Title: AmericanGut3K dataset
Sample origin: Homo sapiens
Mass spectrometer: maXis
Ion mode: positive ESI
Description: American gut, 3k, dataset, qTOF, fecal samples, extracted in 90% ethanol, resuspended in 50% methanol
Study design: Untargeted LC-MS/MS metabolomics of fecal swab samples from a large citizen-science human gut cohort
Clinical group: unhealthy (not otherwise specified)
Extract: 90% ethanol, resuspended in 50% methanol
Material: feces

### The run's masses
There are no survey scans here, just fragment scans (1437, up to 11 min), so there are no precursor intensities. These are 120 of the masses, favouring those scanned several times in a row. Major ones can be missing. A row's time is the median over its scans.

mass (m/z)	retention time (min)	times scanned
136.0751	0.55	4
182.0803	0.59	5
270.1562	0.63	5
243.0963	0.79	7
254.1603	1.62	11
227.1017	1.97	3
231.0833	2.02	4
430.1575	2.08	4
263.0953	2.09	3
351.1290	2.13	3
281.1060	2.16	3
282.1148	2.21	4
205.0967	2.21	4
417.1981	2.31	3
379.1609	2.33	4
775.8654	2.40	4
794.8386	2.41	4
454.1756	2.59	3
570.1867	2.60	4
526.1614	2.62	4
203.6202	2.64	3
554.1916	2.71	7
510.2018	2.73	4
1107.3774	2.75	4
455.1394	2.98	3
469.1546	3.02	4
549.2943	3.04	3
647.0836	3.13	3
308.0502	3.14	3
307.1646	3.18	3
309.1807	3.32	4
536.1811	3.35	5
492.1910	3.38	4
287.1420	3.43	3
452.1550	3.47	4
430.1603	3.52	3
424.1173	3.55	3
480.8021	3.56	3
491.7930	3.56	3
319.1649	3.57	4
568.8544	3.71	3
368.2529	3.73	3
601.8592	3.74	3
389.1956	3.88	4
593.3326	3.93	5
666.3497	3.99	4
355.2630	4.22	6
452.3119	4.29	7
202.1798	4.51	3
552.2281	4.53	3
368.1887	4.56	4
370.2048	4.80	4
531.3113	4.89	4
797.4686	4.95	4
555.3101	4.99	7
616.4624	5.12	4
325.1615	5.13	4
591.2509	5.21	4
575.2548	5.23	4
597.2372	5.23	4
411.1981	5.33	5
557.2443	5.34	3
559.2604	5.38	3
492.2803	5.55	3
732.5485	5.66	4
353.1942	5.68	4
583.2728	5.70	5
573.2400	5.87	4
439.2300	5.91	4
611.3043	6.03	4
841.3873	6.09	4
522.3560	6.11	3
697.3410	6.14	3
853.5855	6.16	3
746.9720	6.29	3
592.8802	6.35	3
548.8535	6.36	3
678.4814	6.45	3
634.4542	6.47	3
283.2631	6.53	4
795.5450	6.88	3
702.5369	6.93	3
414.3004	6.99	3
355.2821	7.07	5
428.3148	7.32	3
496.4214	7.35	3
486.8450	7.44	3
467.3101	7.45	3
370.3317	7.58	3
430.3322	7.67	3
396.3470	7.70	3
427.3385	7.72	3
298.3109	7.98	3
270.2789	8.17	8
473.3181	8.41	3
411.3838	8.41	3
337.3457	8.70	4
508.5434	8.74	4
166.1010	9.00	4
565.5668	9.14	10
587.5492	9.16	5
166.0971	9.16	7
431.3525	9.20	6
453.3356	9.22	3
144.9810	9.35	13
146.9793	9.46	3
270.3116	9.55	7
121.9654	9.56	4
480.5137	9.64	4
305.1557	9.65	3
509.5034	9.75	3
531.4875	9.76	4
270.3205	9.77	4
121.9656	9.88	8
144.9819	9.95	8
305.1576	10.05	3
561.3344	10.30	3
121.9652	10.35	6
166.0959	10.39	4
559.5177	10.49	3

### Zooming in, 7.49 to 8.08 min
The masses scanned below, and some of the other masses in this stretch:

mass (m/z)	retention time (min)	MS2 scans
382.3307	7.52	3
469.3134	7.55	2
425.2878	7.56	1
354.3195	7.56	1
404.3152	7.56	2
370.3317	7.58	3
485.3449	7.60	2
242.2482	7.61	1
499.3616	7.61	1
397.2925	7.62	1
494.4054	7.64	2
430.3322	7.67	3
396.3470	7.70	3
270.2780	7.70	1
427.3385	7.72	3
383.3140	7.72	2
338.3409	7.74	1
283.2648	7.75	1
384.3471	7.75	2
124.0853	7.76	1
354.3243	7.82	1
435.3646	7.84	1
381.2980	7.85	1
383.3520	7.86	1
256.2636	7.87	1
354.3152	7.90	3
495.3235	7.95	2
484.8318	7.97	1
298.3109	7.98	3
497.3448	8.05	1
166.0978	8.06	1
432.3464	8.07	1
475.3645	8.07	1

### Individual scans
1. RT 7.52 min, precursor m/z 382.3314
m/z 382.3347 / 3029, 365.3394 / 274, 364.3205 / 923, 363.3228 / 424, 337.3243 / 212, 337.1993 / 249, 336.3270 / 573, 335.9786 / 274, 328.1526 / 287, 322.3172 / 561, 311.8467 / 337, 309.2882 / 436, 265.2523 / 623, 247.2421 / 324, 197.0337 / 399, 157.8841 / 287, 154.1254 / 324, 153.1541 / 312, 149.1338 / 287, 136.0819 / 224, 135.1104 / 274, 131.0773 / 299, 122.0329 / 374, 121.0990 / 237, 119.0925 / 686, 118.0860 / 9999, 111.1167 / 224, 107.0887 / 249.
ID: Likely the lipid FA 18:1 amide of valine (C23H43NO3, [M+H]+). This scan alone may not settle the call. Estimated probability 0.71.
Annotated peaks: 118.0860 = C5H12NO2+; 265.2523 = C18H33O+ (loss of C5H11NO2); 364.3205 = C23H42NO2+ (loss of H2O)

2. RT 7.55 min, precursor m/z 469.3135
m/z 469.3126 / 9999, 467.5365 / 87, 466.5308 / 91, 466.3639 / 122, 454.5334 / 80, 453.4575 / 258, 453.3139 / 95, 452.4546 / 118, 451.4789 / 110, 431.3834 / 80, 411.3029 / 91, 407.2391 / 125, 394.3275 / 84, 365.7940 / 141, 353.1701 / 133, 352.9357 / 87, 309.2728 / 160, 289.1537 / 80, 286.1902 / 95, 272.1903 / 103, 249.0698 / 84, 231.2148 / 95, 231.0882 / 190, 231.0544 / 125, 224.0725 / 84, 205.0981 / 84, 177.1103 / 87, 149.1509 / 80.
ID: Best ion formula, uncertain: C26H45O7+. This scan alone may not settle the call.

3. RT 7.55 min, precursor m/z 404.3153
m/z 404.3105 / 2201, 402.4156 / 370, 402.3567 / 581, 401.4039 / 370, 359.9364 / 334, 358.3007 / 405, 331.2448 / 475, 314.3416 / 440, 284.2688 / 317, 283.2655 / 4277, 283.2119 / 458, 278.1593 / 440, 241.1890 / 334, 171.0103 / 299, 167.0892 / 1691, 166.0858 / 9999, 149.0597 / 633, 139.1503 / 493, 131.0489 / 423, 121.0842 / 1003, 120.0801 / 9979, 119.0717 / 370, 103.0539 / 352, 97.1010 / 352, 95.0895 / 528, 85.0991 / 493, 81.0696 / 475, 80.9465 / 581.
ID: Comes out with scan 1, and together they fit one molecule, C23H43NO3, as [M+H]+ there and [M+Na]+ here. Without that clue: [M+H]+ of C25H41NO3; a weak lead is Phe-C16:0, CCCCCCCCCCCCCCCC(=O)NC(Cc1ccccc1)C(=O)O or something close to it. This scan alone may not settle the call. Estimated probability 0.69.
Annotated peaks: 81.0696 = C6H9+; 120.0801 = C8H10N+; 131.0489 = C9H7O+; 149.0597 = C9H9O2+; 166.0858 = C9H12NO2+; 404.3105 = C25H42NO3+ precursor
Chance of each structure for C25H41NO3 [M+H]+: Phe-C16:0, CCCCCCCCCCCCCCCC(=O)NC(Cc1ccccc1)C(=O)O (0.39); none of these (0.61)

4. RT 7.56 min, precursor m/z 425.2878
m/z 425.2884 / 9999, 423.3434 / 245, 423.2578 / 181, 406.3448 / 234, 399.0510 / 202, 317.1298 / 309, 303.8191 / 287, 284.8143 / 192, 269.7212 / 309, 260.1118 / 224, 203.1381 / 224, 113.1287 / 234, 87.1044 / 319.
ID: Best ion formula, uncertain: C22H42NaO6+. This scan alone may not settle the call.

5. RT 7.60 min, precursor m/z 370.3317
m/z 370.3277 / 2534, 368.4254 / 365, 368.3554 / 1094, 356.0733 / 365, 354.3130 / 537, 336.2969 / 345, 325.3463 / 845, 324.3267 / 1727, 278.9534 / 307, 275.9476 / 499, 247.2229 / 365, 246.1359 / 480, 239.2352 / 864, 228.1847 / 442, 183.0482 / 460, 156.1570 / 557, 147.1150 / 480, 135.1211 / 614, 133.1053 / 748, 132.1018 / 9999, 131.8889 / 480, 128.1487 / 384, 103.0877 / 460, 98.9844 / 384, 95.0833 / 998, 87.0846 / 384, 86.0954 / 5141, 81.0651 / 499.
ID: Composition C22H44NO3+; not identified further. This scan alone may not settle the call. Estimated probability 0.95.
Annotated peaks: 86.0954 = C5H12N+; 132.1018 = C6H14NO2+; 239.2352 = C16H31O+ (loss of C6H13NO2); 324.3267 = C21H42NO+ (loss of CH2O2); 370.3277 = C22H44NO3+ precursor

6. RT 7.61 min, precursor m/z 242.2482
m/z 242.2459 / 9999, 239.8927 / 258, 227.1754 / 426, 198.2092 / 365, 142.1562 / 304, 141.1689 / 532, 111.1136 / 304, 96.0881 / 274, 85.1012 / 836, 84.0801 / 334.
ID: Best ion formula, uncertain: C15H32NO+.

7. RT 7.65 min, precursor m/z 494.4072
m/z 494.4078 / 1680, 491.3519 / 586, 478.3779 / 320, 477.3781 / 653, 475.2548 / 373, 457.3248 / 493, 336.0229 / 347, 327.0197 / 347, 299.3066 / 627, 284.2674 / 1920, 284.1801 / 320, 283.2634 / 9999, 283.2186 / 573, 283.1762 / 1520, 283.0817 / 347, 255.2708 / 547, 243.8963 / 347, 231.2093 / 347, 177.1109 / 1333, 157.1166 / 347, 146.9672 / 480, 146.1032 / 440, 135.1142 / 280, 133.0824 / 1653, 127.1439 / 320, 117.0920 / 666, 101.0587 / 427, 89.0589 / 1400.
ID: Composition C26H56NO7+; not identified further. This scan alone may not settle the call. Some main peaks are unassigned, so the spectrum may be mixed.

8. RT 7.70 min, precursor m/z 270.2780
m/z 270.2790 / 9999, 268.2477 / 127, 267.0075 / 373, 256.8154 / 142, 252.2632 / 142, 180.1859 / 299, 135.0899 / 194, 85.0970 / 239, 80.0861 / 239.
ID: Best ion formula, uncertain: C17H36NO+. This scan alone may not settle the call.

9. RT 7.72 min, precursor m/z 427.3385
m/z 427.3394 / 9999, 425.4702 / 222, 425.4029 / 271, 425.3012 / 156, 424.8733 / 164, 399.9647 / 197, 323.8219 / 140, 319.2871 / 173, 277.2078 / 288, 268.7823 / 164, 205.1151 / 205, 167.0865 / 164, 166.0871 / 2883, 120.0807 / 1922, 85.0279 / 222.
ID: Low-mass fragments fit 120.0807 C8H10N+, 85.0279 C4H5O2+. Often a marker: 120.0807 (phenylalanine immonium); isomers are possible.

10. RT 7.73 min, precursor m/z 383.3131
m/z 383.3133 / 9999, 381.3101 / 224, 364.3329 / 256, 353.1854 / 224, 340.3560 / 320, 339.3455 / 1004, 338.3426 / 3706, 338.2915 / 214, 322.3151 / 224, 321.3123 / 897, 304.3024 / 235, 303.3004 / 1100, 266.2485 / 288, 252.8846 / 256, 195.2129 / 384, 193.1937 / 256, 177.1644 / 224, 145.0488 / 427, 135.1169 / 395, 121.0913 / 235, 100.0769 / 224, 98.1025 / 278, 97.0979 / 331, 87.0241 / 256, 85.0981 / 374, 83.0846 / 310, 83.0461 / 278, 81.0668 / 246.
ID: Best ion formula, uncertain: C21H44NaO4+. This ion alone may not settle the call.

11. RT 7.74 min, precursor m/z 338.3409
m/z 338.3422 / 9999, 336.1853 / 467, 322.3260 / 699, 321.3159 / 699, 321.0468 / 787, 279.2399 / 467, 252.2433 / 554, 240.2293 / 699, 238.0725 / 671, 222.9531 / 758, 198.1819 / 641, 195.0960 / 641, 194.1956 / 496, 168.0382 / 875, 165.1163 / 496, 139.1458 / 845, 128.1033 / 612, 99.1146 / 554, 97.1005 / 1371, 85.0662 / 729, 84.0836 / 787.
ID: Composition C22H44NO+; not identified further.

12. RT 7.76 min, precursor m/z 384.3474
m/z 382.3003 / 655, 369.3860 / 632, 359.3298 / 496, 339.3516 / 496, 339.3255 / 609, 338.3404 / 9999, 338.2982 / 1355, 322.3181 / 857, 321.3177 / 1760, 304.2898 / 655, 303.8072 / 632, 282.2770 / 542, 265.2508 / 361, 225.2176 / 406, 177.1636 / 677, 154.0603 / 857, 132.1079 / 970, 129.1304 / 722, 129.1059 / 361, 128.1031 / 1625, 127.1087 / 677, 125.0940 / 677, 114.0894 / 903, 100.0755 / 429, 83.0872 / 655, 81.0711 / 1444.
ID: Likely formula C23H45NO3 ([M+H]+, ion C23H46NO3+). Estimated probability 0.81.
Annotated peaks: 100.0755 = C5H10NO+; 177.1636 = C13H21+; 282.2770 = C18H36NO+ (loss of C5H10O2); 338.3404 = C22H44NO+ (loss of CH2O2); 339.3255 = C22H43O2+ (loss of CH3NO)

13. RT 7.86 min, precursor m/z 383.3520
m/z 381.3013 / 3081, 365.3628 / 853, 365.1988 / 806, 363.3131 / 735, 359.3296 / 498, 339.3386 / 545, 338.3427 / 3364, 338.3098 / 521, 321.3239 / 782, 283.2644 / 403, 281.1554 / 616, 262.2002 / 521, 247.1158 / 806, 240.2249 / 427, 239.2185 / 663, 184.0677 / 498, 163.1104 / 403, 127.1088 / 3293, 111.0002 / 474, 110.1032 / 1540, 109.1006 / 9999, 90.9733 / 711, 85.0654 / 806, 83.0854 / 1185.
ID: Composition C24H47O3+; not identified further. This scan alone may not settle the call.

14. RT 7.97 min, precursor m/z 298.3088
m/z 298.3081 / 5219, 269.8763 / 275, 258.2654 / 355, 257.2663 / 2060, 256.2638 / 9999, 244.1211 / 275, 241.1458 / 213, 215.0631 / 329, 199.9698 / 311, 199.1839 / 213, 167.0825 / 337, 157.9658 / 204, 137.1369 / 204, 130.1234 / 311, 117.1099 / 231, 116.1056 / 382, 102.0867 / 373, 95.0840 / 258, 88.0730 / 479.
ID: Likely formula C19H39NO ([M+H]+, ion C19H40NO+). Estimated probability 0.91. Class: Fatty Acyls. This scan alone may not settle the call.
Annotated peaks: 256.2638 = C16H34NO+ (loss of C3H6); 298.3081 = C19H40NO+ precursor
Chance of each structure for C19H39NO [M+H]+: Hexadecanoic acid propylamide, CCCCCCCCCCCCCCCC(=O)NCCC (0.20); N,N-dimethylheptadecanamide, CCCCCCCCCCCCCCCCC(=O)N(C)C (0.10); none of these (0.70)

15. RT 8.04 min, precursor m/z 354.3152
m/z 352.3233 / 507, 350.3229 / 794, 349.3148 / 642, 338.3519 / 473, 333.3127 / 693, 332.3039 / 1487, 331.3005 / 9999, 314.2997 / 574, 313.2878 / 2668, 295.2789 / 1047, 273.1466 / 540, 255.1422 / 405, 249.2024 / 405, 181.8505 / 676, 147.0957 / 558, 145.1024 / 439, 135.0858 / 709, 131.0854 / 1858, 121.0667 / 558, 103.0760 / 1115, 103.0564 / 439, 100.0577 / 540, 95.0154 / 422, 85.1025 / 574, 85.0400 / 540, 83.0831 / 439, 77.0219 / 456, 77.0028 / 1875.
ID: Low-mass fragments fit 131.0854 C10H11+, 85.0400 C3H5N2O+.

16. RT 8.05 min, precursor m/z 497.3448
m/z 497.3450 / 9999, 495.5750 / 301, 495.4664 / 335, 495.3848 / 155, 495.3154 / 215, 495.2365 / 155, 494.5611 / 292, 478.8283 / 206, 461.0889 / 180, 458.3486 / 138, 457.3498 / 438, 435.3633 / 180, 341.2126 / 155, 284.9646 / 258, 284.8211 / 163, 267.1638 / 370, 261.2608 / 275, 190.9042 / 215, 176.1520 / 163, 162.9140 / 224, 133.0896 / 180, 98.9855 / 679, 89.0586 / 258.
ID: Best ion formula, uncertain: C28H49O7+. This scan alone may not settle the call.

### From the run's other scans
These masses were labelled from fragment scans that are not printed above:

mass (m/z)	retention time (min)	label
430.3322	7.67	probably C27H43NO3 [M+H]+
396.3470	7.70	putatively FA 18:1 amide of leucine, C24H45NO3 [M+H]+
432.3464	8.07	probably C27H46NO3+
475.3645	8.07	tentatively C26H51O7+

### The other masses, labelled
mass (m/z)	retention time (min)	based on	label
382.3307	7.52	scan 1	likely FA 18:1 amide of valine, C23H43NO3 [M+H]+
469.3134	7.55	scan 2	tentatively C26H45O7+
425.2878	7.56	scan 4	tentatively C22H42NaO6+
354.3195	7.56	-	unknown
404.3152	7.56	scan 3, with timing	tentatively Phe-C16:0 or an isomer, C25H41NO3 [M+H]+, though it may just be [M+Na]+ of the molecule that gives 382.3307 (likely FA 18:1 amide of valine)
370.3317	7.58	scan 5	probably C22H44NO3+
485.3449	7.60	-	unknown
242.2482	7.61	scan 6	tentatively C15H32NO+
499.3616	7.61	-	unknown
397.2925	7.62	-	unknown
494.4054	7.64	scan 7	probably C26H56NO7+ (the spectrum may be mixed)
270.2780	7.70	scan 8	tentatively C17H36NO+
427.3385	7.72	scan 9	unknown
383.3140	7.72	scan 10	tentatively C21H44NaO4+
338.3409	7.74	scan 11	probably C22H44NO+
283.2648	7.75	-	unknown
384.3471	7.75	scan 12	probably C23H45NO3 [M+H]+
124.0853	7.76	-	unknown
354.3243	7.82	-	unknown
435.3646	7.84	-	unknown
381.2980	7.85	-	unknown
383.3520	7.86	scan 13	probably C24H47O3+
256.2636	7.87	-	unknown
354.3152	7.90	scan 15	unknown
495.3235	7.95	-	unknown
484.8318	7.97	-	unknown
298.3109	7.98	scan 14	probably C19H39NO [M+H]+
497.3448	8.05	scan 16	tentatively C28H49O7+
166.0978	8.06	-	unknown